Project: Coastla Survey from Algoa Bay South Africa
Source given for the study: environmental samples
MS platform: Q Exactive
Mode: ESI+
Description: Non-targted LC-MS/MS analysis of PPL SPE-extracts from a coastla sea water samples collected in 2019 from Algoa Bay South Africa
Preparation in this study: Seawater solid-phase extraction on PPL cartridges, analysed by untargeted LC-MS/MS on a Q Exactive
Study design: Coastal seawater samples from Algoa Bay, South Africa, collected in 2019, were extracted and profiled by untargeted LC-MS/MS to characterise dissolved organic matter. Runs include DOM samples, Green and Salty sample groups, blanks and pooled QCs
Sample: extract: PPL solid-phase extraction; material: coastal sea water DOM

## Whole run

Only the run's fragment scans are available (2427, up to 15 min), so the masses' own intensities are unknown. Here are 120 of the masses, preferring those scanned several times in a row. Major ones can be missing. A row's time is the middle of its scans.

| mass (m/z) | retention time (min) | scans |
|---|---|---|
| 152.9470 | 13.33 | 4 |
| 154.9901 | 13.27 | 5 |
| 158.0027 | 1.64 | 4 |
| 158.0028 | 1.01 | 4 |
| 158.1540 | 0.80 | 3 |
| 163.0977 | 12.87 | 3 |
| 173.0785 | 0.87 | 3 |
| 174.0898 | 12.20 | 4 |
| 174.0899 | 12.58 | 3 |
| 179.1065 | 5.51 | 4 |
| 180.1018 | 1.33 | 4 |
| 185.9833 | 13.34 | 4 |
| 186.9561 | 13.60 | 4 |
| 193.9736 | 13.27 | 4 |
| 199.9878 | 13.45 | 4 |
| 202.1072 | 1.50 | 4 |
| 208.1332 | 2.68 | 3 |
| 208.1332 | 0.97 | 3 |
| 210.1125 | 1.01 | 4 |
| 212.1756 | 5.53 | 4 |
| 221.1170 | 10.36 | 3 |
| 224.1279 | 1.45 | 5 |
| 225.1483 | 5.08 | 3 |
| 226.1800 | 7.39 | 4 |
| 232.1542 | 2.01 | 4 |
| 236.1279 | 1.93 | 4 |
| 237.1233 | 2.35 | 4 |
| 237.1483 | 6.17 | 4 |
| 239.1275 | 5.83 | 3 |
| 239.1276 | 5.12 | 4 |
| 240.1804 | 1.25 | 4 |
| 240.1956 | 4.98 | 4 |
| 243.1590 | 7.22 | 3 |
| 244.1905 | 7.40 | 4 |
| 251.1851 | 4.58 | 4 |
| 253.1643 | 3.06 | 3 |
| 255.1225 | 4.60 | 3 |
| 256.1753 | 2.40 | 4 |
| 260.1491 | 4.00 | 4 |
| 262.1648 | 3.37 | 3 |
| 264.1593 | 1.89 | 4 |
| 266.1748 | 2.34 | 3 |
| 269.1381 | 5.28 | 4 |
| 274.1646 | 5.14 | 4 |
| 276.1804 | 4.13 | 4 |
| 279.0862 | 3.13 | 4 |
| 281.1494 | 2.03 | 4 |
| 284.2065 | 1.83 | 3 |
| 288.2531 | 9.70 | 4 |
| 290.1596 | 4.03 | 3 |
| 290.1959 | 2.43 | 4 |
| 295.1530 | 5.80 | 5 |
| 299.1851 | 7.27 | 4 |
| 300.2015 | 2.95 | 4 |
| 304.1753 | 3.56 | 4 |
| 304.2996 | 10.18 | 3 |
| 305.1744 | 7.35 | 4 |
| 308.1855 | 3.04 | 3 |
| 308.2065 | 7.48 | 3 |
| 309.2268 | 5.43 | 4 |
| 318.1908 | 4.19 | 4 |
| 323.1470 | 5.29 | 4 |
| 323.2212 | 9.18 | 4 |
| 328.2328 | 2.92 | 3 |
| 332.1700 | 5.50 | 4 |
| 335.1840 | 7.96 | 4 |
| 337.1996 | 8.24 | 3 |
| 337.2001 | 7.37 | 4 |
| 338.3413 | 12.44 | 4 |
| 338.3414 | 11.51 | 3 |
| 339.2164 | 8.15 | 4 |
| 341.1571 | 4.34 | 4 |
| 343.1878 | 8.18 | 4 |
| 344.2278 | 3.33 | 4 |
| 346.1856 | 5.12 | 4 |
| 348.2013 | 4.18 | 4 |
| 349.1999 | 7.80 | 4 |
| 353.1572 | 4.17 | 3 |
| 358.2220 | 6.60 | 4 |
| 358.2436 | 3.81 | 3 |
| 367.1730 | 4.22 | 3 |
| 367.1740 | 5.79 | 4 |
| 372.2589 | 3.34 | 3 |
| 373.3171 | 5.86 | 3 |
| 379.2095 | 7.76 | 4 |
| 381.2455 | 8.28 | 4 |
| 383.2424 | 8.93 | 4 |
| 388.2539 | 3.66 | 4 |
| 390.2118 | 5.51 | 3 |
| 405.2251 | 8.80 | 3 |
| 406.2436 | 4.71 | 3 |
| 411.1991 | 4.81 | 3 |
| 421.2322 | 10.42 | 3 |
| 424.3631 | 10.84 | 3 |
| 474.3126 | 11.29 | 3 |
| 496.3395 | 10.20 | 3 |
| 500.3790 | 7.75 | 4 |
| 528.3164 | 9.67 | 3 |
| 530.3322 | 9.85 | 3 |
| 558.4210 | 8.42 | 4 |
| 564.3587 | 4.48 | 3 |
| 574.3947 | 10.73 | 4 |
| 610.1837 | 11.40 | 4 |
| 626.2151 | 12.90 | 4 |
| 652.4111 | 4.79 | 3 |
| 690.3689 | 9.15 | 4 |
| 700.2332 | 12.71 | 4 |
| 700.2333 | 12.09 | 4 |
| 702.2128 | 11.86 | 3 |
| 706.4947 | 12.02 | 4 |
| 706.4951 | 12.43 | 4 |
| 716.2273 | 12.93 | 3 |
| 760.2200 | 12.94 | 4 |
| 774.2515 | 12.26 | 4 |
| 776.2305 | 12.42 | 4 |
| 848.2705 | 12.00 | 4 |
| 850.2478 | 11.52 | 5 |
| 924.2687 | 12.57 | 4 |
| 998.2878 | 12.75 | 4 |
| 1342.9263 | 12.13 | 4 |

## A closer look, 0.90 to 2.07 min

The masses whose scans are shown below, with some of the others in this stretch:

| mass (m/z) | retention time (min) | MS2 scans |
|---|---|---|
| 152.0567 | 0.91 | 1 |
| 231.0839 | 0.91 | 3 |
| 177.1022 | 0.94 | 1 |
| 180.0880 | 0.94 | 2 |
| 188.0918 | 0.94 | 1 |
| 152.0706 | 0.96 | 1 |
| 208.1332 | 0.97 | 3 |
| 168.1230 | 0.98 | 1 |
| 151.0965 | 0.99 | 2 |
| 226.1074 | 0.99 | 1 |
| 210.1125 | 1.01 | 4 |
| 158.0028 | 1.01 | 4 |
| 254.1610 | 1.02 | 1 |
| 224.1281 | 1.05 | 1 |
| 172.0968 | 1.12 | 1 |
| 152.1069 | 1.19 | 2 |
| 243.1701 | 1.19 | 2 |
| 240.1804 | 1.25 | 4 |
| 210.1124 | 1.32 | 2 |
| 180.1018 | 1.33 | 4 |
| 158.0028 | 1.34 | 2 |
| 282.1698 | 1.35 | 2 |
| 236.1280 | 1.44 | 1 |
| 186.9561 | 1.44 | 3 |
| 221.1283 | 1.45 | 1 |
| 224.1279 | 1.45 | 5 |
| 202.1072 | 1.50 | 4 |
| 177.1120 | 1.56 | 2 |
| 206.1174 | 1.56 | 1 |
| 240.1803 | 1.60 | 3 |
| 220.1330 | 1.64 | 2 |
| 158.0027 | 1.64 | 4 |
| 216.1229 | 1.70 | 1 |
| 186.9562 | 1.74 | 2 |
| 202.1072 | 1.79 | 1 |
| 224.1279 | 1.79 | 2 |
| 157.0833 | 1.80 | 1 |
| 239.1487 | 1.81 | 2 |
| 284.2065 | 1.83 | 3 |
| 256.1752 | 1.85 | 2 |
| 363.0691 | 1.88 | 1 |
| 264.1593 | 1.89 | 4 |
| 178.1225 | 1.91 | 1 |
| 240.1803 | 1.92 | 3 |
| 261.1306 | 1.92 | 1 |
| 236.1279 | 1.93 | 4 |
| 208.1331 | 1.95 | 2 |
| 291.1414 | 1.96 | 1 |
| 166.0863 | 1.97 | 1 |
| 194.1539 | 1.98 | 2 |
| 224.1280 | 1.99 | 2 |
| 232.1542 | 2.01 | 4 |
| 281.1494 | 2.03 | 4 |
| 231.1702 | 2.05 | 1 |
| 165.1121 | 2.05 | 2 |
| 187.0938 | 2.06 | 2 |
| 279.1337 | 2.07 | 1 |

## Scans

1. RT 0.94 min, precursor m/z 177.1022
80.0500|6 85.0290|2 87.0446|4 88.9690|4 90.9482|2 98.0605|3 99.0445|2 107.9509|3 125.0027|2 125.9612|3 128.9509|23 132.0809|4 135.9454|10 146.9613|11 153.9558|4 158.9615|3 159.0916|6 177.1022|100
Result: Best ion formula, uncertain: C10H13N2O+.

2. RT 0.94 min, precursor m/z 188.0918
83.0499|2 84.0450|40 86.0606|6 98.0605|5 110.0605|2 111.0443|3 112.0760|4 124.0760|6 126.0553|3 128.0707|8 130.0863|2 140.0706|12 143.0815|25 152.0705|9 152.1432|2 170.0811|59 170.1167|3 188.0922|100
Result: The ion is C8H14NO4+. Confidence 1.00.
Peak formulas, by exact mass:
m/z 84.0450 C4H6NO+ (loss of C4H8O3)
m/z 86.0606 C4H8NO+ (loss of C4H6O3)
m/z 98.0605 C5H8NO+ (loss of C3H6O3)
m/z 111.0443 C6H7O2+ (loss of C2H7NO2)
m/z 112.0760 C6H10NO+ (loss of C2H4O3)
m/z 124.0760 C7H10NO+ (loss of CH2O2 + H2O)
m/z 126.0553 C6H8NO2+ (loss of C2H6O2)
m/z 128.0707 C6H10NO2+ (loss of C2H4O2)
m/z 140.0706 C7H10NO2+ (loss of CH4O2)
m/z 152.0705 C8H10NO2+ (loss of 2 H2O)
m/z 170.0811 C8H12NO3+ (loss of H2O)
m/z 188.0922 C8H14NO4+ (precursor)

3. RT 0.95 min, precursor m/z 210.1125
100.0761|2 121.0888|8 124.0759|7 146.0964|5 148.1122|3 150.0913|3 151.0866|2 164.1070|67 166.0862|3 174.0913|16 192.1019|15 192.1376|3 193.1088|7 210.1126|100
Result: C11H16NO3+; most likely C11H15NO3 as [M+H]+. No structure assigned. Confidence 0.92.
Peak formulas, by exact mass:
m/z 124.0759 C7H10NO+ (loss of C4H6O2)
m/z 146.0964 C10H12N+ (loss of CH2O2 + H2O)
m/z 148.1122 C10H14N+ (loss of CH2O3)
m/z 150.0913 C9H12NO+ (loss of C2H4O2)
m/z 164.1070 C10H14NO+ (loss of CH2O2)
m/z 166.0862 C9H12NO2+ (loss of C2H4O)
m/z 174.0913 C11H12NO+ (loss of 2 H2O)
m/z 192.1019 C11H14NO2+ (loss of H2O)
m/z 210.1126 C11H16NO3+ (precursor)

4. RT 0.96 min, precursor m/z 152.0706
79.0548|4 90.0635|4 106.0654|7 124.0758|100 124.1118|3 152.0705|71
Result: The ion is C8H10NO2+. Confidence 1.00. Class: Pyridines and derivatives.
Peak formulas, by exact mass:
m/z 106.0654 C7H8N+ (loss of CH2O2)
m/z 124.0758 C7H10NO+ (loss of CO)
m/z 152.0705 C8H10NO2+ (precursor)

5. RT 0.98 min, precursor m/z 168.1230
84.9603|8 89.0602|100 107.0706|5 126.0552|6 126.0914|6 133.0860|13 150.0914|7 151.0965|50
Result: Likely Triethylene glycol, OCCOCCOCCO (C6H14O4, [M+NH4]+). Confidence 0.80. Class: Organooxygen compounds.
Structure candidates for C6H14O4 [M+NH4]+, most likely first:
Triethylene glycol, OCCOCCOCCO, p=0.80
not listed, p=0.20
Peak formulas, by exact mass:
m/z 89.0602 C4H9O2+
m/z 107.0706 C4H11O3+ (loss of C2H7NO)
m/z 133.0860 C6H13O3+ (loss of H2O + NH3)
m/z 151.0965 C6H15O4+ (loss of NH3)

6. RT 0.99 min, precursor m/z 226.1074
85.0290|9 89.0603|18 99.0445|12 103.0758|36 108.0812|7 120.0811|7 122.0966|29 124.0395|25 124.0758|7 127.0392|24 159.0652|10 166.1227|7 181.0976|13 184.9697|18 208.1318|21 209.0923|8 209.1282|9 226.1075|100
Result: Formula only (level 4): C11H15NO4, [M+H]+.
Peak formulas, by exact mass:
m/z 85.0290 C4H5O2+ (loss of C7H11NO2)
m/z 89.0603 C4H9O2+ (loss of C7H7NO2)
m/z 99.0445 C5H7O2+ (loss of C6H9NO2)
m/z 103.0758 C5H11O2+ (loss of C6H5NO2)
m/z 108.0812 C7H10N+ (loss of C4H6O4)
m/z 120.0811 C8H10N+ (loss of C3H6O4)
m/z 122.0966 C8H12N+ (loss of C3H4O4)
m/z 124.0395 C6H6NO2+ (loss of C5H10O2)
m/z 124.0758 C7H10NO+ (loss of C4H6O3)
m/z 127.0392 C6H7O3+ (loss of C5H9NO)
m/z 159.0652 C7H11O4+ (loss of C4H5N)
m/z 226.1075 C11H16NO4+ (precursor)

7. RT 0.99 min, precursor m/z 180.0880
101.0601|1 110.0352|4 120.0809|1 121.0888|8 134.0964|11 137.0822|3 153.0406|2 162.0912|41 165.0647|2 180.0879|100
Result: Best ion formula, uncertain: C7H10N5O+. A better scan would help confirm this.

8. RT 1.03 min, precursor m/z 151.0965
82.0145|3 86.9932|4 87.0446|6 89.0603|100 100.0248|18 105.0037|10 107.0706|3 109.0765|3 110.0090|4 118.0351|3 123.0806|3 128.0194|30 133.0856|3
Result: Comes out with scan 5, and together they fit one molecule, C6H14O4, as [M+NH4]+ there and [M+H]+ here. Likely Triethylene glycol, OCCOCCOCCO (C6H14O4, [M+H]+). Confidence 0.80. Class: Organooxygen compounds.
Structure candidates for C6H14O4 [M+H]+, most likely first:
Triethylene glycol, OCCOCCOCCO, p=0.80
not listed, p=0.20
Peak formulas, by exact mass:
m/z 87.0446 C4H7O2+
m/z 89.0603 C4H9O2+ (loss of C2H6O2)

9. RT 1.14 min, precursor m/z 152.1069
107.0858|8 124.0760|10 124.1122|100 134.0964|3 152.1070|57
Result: The ion is C9H14NO+. Confidence 0.99.
Peak formulas, by exact mass:
m/z 107.0858 C8H11+ (loss of CH3NO)
m/z 124.0760 C7H10NO+ (loss of C2H4)
m/z 124.1122 C8H14N+ (loss of CO)
m/z 152.1070 C9H14NO+ (precursor)

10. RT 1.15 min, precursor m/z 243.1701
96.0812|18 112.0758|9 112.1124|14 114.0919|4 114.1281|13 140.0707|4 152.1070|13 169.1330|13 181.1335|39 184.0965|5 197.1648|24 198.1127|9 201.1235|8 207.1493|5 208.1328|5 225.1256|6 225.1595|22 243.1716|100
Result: The ion is C12H23N2O3+. Confidence 0.98.
Peak formulas, by exact mass:
m/z 96.0812 C6H10N+ (loss of C6H13NO3)
m/z 112.0758 C6H10NO+ (loss of C6H13NO2)
m/z 112.1124 C7H14N+ (loss of C5H9NO3)
m/z 114.0919 C6H12NO+ (loss of C6H11NO2)
m/z 114.1281 C7H16N+ (loss of C5H7NO3)
m/z 140.0707 C7H10NO2+ (loss of C5H13NO)
m/z 152.1070 C9H14NO+ (loss of C3H9NO2)
m/z 169.1330 C9H17N2O+ (loss of C3H6O2)
m/z 181.1335 C10H17N2O+ (loss of C2H6O2)
m/z 184.0965 C9H14NO3+ (loss of C3H9N)
m/z 197.1648 C11H21N2O+ (loss of CH2O2)
m/z 198.1127 C10H16NO3+ (loss of C2H7N)
m/z 201.1235 C9H17N2O3+ (loss of C3H6)
m/z 207.1493 C12H19N2O+ (loss of 2 H2O)
m/z 208.1328 C12H18NO2+ (loss of H2O + NH3)
m/z 225.1595 C12H21N2O2+ (loss of H2O)
m/z 243.1716 C12H23N2O3+ (precursor)

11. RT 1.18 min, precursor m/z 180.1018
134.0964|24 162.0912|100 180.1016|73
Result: The ion is C10H14NO2+. Confidence 0.99.
Peak formulas, by exact mass:
m/z 134.0964 C9H12N+ (loss of CH2O2)
m/z 162.0912 C10H12NO+ (loss of H2O)
m/z 180.1016 C10H14NO2+ (precursor)

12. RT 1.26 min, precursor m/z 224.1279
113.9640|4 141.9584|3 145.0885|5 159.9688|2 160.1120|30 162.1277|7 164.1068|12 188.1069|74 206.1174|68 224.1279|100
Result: The ion is C12H18NO3+. Confidence 1.00.
Peak formulas, by exact mass:
m/z 160.1120 C11H14N+ (loss of CH2O2 + H2O)
m/z 162.1277 C11H16N+ (loss of CH2O3)
m/z 164.1068 C10H14NO+ (loss of C2H4O2)
m/z 188.1069 C12H14NO+ (loss of 2 H2O)
m/z 206.1174 C12H16NO2+ (loss of H2O)
m/z 224.1279 C12H18NO3+ (precursor)

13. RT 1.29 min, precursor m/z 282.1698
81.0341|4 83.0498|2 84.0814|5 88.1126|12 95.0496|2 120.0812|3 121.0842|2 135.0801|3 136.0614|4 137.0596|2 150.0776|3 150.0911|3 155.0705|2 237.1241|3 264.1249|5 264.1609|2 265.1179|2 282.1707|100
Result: The ion is C15H24NO4+. Confidence 1.00.
Peak formulas, by exact mass:
m/z 81.0341 C5H5O+
m/z 83.0498 C5H7O+ (loss of C10H17NO3)
m/z 84.0814 C5H10N+ (loss of C10H14O4)
m/z 88.1126 C5H14N+ (loss of C10H10O4)
m/z 95.0496 C6H7O+ (loss of C9H17NO3)
m/z 120.0812 C8H10N+ (loss of C7H14O4)
m/z 135.0801 C9H11O+ (loss of C6H13NO3)
m/z 136.0614 C4H10NO4+ (loss of C11H14)
m/z 137.0596 C8H9O2+ (loss of C7H15NO2)
m/z 150.0911 C9H12NO+ (loss of C6H12O3)
m/z 155.0705 C8H11O3+ (loss of C7H13NO)
m/z 264.1609 C15H22NO3+ (loss of H2O)
m/z 282.1707 C15H24NO4+ (precursor)

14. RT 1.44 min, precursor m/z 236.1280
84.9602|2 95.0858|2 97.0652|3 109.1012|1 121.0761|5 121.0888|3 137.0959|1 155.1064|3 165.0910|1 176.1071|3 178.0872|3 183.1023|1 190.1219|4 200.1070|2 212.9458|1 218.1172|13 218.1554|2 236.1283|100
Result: The ion is C13H18NO3+. Confidence 0.98.
Peak formulas, by exact mass:
m/z 95.0858 C7H11+ (loss of C6H7NO3)
m/z 97.0652 C6H9O+ (loss of C7H9NO2)
m/z 109.1012 C8H13+ (loss of C5H5NO3)
m/z 137.0959 C9H13O+ (loss of C4H5NO2)
m/z 155.1064 C9H15O2+ (loss of C4H3NO)
m/z 165.0910 C10H13O2+ (loss of C3H5NO)
m/z 176.1071 C11H14NO+ (loss of C2H4O2)
m/z 178.0872 C10H12NO2+ (loss of C3H6O)
m/z 183.1023 C10H15O3+ (loss of C3H3N)
m/z 200.1070 C13H14NO+ (loss of 2 H2O)
m/z 218.1172 C13H16NO2+ (loss of H2O)
m/z 236.1283 C13H18NO3+ (precursor)

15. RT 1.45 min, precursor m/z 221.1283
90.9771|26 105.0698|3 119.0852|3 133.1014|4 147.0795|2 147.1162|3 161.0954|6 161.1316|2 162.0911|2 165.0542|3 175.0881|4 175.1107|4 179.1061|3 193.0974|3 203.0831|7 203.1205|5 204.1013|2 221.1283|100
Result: Best ion formula, uncertain: C12H17N2O2+.

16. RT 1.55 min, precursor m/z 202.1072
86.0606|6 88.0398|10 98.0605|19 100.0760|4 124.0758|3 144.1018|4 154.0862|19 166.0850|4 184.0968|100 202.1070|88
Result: The ion is C9H16NO4+. Confidence 1.00.
Peak formulas, by exact mass:
m/z 86.0606 C4H8NO+ (loss of C5H8O3)
m/z 88.0398 C3H6NO2+ (loss of C6H10O2)
m/z 98.0605 C5H8NO+ (loss of C4H8O3)
m/z 154.0862 C8H12NO2+ (loss of CH4O2)
m/z 184.0968 C9H14NO3+ (loss of H2O)
m/z 202.1070 C9H16NO4+ (precursor)

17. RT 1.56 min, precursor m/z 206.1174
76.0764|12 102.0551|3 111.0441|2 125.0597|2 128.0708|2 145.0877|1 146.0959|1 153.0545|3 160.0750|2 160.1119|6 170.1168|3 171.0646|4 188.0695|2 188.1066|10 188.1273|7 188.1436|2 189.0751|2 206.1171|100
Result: The ion is C12H16NO2+. Confidence 0.98.
Peak formulas, by exact mass:
m/z 76.0764 C3H10NO+ (loss of C9H6O)
m/z 102.0551 C4H8NO2+ (loss of C8H8)
m/z 111.0441 C6H7O2+ (loss of C6H9N)
m/z 125.0597 C7H9O2+ (loss of C5H7N)
m/z 128.0708 C6H10NO2+ (loss of C6H6)
m/z 146.0959 C10H12N+ (loss of C2H4O2)
m/z 160.1119 C11H14N+ (loss of CH2O2)
m/z 188.1066 C12H14NO+ (loss of H2O)
m/z 206.1171 C12H16NO2+ (precursor)

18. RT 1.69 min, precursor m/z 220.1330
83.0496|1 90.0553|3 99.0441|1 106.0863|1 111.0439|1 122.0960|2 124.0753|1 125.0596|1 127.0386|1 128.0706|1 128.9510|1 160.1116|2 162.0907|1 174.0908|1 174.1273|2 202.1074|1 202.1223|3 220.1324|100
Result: The ion is C13H18NO2+. Confidence 0.98.
Structure candidates for C13H17NO2 [M+H]+, most likely first:
N-(2-ethylphenyl)-4-oxopentanamide, CCc1ccccc1NC(=O)CCC(C)=O, p=0.06
N-(4-ethylphenyl)-4-oxopentanamide, CCc1ccc(NC(=O)CCC(C)=O)cc1, p=0.05
CC(=O)CCC(=O)c1c(C)cc2n1CCC2, p=0.05
not listed, p=0.84
Peak formulas, by exact mass:
m/z 83.0496 C5H7O+ (loss of C8H11NO)
m/z 90.0553 C3H8NO2+ (loss of C10H10)
m/z 99.0441 C5H7O2+ (loss of C8H11N)
m/z 106.0863 C4H12NO2+ (loss of C9H6)
m/z 111.0439 C6H7O2+ (loss of C7H11N)
m/z 122.0960 C8H12N+ (loss of C5H6O2)
m/z 124.0753 C7H10NO+ (loss of C6H8O)
m/z 125.0596 C7H9O2+ (loss of C6H9N)
m/z 128.0706 C6H10NO2+ (loss of C7H8)
m/z 160.1116 C11H14N+ (loss of C2H4O2)
m/z 174.0908 C11H12NO+ (loss of C2H6O)
m/z 174.1273 C12H16N+ (loss of CH2O2)
m/z 202.1223 C13H16NO+ (loss of H2O)
m/z 220.1324 C13H18NO2+ (precursor)

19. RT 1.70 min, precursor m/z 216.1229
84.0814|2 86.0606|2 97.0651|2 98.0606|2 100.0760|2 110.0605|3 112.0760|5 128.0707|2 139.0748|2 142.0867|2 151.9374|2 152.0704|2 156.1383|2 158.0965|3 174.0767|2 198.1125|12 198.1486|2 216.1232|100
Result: The ion is C10H18NO4+. Confidence 0.99.
Peak formulas, by exact mass:
m/z 84.0814 C5H10N+ (loss of C5H8O4)
m/z 86.0606 C4H8NO+ (loss of C6H10O3)
m/z 97.0651 C6H9O+ (loss of C4H9NO3)
m/z 98.0606 C5H8NO+ (loss of C5H10O3)
m/z 100.0760 C5H10NO+ (loss of C5H8O3)
m/z 110.0605 C6H8NO+ (loss of C4H10O3)
m/z 112.0760 C6H10NO+ (loss of C4H8O3)
m/z 128.0707 C6H10NO2+ (loss of C4H8O2)
m/z 139.0748 C8H11O2+ (loss of C2H7NO2)
m/z 142.0867 C7H12NO2+ (loss of C3H6O2)
m/z 152.0704 C8H10NO2+
m/z 174.0767 C7H12NO4+ (loss of C3H6)
m/z 198.1125 C10H16NO3+ (loss of H2O)
m/z 216.1232 C10H18NO4+ (precursor)

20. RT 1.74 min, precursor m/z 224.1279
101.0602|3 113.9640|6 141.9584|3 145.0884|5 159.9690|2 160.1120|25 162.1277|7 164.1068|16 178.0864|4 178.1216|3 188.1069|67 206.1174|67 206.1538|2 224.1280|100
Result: The ion is C12H18NO3+. Confidence 1.00.
Peak formulas, by exact mass:
m/z 160.1120 C11H14N+ (loss of CH2O2 + H2O)
m/z 162.1277 C11H16N+ (loss of CH2O3)
m/z 164.1068 C10H14NO+ (loss of C2H4O2)
m/z 178.0864 C10H12NO2+ (loss of C2H6O)
m/z 188.1069 C12H14NO+ (loss of 2 H2O)
m/z 206.1174 C12H16NO2+ (loss of H2O)
m/z 224.1280 C12H18NO3+ (precursor)

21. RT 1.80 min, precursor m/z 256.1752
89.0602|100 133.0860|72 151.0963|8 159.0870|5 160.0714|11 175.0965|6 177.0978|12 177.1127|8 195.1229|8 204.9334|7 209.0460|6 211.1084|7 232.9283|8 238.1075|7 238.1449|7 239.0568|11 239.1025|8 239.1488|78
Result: Likely pentaethylene glycol, OCCOCCOCCOCCOCCO (C10H22O6, [M+NH4]+). Confidence 0.87. Class: Organooxygen compounds.
Structure candidates for C10H22O6 [M+NH4]+, most likely first:
pentaethylene glycol, OCCOCCOCCOCCOCCO, p=0.87
not listed, p=0.13
Peak formulas, by exact mass:
m/z 89.0602 C4H9O2+
m/z 133.0860 C6H13O3+
m/z 151.0963 C6H15O4+ (loss of C4H11NO2)
m/z 175.0965 C8H15O4+
m/z 177.1127 C8H17O4+
m/z 195.1229 C8H19O5+ (loss of C2H7NO)
m/z 239.1488 C10H23O6+ (loss of NH3)

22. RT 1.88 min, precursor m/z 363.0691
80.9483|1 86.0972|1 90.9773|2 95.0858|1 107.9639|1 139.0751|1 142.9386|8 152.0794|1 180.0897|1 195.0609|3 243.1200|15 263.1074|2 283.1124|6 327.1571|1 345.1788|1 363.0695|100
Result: Neutral losses: SO3 to 283.1124. Low-mass fragments fit 95.0858 C7H11+.

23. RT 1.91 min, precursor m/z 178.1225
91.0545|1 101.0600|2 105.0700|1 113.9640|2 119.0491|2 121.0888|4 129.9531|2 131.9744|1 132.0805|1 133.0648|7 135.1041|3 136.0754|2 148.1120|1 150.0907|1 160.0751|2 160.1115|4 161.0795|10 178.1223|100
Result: The ion is C11H16NO+. A better scan would help confirm this. Confidence 0.98.
Peak formulas, by exact mass:
m/z 91.0545 C7H7+ (loss of C4H9NO)
m/z 105.0700 C8H9+ (loss of C3H7NO)
m/z 119.0491 C8H7O+ (loss of C3H9N)
m/z 132.0805 C9H10N+ (loss of C2H6O)
m/z 133.0648 C9H9O+ (loss of C2H7N)
m/z 135.1041 C9H13N+•
m/z 136.0754 C8H10NO+ (loss of C3H6)
m/z 148.1120 C10H14N+ (loss of CH2O)
m/z 150.0907 C9H12NO+ (loss of C2H4)
m/z 160.1115 C11H14N+ (loss of H2O)
m/z 178.1223 C11H16NO+ (precursor)

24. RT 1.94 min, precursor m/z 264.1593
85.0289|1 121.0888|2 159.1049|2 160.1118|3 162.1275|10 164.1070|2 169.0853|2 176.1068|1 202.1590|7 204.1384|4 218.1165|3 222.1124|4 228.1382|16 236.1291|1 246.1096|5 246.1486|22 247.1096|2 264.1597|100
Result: C15H22NO3+; most likely C15H21NO3 as [M+H]+. No structure assigned. Confidence 0.81.
Peak formulas, by exact mass:
m/z 85.0289 C4H5O2+ (loss of C11H17NO)
m/z 159.1049 C11H13N+•
m/z 160.1118 C11H14N+ (loss of C4H8O3)
m/z 162.1275 C11H16N+ (loss of C4H6O3)
m/z 164.1070 C10H14NO+ (loss of C5H8O2)
m/z 176.1068 C11H14NO+ (loss of C4H8O2)
m/z 202.1590 C14H20N+ (loss of CH2O3)
m/z 204.1384 C13H18NO+ (loss of C2H4O2)
m/z 222.1124 C12H16NO3+ (loss of C3H6)
m/z 228.1382 C15H18NO+ (loss of 2 H2O)
m/z 236.1291 C13H18NO3+ (loss of C2H4)
m/z 246.1486 C15H20NO2+ (loss of H2O)
m/z 264.1597 C15H22NO3+ (precursor)

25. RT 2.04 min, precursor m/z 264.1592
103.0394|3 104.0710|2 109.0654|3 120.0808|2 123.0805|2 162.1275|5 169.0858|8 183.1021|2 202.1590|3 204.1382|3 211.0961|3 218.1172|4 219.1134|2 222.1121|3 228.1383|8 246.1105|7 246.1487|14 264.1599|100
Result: The ion is C15H22NO3+. Confidence 1.00.
Peak formulas, by exact mass:
m/z 103.0394 C4H7O3+ (loss of C11H15N)
m/z 104.0710 C4H10NO2+ (loss of C11H12O)
m/z 109.0654 C7H9O+ (loss of C8H13NO2)
m/z 120.0808 C8H10N+ (loss of C7H12O3)
m/z 162.1275 C11H16N+ (loss of C4H6O3)
m/z 169.0858 C9H13O3+ (loss of C6H9N)
m/z 183.1021 C10H15O3+ (loss of C5H7N)
m/z 202.1590 C14H20N+ (loss of CH2O3)
m/z 204.1382 C13H18NO+ (loss of C2H4O2)
m/z 218.1172 C13H16NO2+ (loss of C2H6O)
m/z 222.1121 C12H16NO3+ (loss of C3H6)
m/z 228.1383 C15H18NO+ (loss of 2 H2O)
m/z 246.1487 C15H20NO2+ (loss of H2O)
m/z 264.1599 C15H22NO3+ (precursor)

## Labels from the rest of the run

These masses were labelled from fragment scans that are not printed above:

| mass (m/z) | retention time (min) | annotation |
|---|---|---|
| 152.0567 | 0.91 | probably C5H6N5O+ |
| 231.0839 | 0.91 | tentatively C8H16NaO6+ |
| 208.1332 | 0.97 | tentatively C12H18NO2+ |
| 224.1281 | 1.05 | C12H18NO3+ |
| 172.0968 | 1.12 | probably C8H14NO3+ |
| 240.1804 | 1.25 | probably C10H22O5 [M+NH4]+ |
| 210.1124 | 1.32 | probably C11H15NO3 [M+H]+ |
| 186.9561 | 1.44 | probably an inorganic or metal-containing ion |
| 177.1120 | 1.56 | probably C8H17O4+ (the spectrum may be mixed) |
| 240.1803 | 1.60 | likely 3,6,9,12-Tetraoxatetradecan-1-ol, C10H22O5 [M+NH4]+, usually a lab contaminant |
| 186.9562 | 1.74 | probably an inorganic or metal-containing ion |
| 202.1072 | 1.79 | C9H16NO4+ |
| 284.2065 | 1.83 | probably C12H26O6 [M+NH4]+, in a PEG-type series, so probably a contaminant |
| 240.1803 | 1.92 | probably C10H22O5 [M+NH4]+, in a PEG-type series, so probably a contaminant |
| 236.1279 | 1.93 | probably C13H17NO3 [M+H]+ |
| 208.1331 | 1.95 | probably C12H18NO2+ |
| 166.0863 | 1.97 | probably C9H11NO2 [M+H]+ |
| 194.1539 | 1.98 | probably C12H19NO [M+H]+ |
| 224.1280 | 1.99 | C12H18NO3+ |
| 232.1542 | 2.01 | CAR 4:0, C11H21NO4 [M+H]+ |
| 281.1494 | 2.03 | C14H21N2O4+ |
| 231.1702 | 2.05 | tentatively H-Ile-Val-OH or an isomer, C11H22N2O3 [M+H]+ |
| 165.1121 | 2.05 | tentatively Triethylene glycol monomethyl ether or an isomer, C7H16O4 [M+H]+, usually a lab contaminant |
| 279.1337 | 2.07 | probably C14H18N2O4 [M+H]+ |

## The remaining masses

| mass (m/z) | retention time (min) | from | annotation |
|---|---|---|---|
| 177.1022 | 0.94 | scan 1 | tentatively C10H13N2O+ |
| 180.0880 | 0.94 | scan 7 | tentatively C7H10N5O+ |
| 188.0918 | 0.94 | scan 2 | C8H14NO4+ |
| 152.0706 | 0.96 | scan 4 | C8H10NO2+ |
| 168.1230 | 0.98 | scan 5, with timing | probably [M+NH4]+ of the molecule that gives 151.0965 (likely Triethylene glycol), usually a lab contaminant |
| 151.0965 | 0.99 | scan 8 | likely Triethylene glycol, C6H14O4 [M+H]+, usually a lab contaminant |
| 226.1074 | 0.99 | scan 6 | probably C11H15NO4 [M+H]+ |
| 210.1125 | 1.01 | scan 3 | probably C11H15NO3 [M+H]+ |
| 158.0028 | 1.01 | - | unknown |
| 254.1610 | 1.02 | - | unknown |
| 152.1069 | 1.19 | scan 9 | C9H14NO+ |
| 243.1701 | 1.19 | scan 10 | C12H23N2O3+ |
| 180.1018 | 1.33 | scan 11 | C10H14NO2+ |
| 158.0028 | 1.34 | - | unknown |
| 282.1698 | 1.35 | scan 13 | C15H24NO4+ |
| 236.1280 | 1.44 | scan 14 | C13H18NO3+ |
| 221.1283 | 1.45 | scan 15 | tentatively C12H17N2O2+ |
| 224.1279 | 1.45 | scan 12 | C12H18NO3+ |
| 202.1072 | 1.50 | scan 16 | C9H16NO4+ |
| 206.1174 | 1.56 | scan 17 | C12H16NO2+ |
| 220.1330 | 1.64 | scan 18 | C13H18NO2+ |
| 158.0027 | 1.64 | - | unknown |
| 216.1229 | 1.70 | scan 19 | C10H18NO4+ |
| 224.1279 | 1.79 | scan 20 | C12H18NO3+ |
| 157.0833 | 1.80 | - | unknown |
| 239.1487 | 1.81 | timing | probably [M+H]+ of the molecule that gives 256.1752 (likely pentaethylene glycol), usually a lab contaminant |
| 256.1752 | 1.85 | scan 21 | likely pentaethylene glycol, C10H22O6 [M+NH4]+, usually a lab contaminant |
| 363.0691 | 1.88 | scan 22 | unknown |
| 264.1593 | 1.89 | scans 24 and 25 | probably C15H21NO3 [M+H]+ |
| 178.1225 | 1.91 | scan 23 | probably C11H16NO+ |
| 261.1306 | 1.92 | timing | probably [M+Na]+ of the molecule that gives 256.1752 (likely pentaethylene glycol), usually a lab contaminant |
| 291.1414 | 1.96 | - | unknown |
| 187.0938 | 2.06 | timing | probably [M+Na]+ of the molecule that gives 165.1121 (tentatively Triethylene glycol monomethyl ether or an isomer), usually a lab contaminant |

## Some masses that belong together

- At 0.99 min, 2 masses probably come from one molecule, likely Triethylene glycol (C6H14O4), usually a lab contaminant: 151.0965 [M+H]+ and 168.1230 [M+NH4]+.
- At 1.85 min, 3 masses probably come from one molecule, likely pentaethylene glycol (C10H22O6), usually a lab contaminant: 256.1752 [M+NH4]+, 239.1487 [M+H]+ and 261.1306 [M+Na]+.
- At 2.05 min, 2 masses probably come from one molecule, tentatively Triethylene glycol monomethyl ether or an isomer (C7H16O4), usually a lab contaminant: 165.1121 [M+H]+ and 187.0938 [M+Na]+.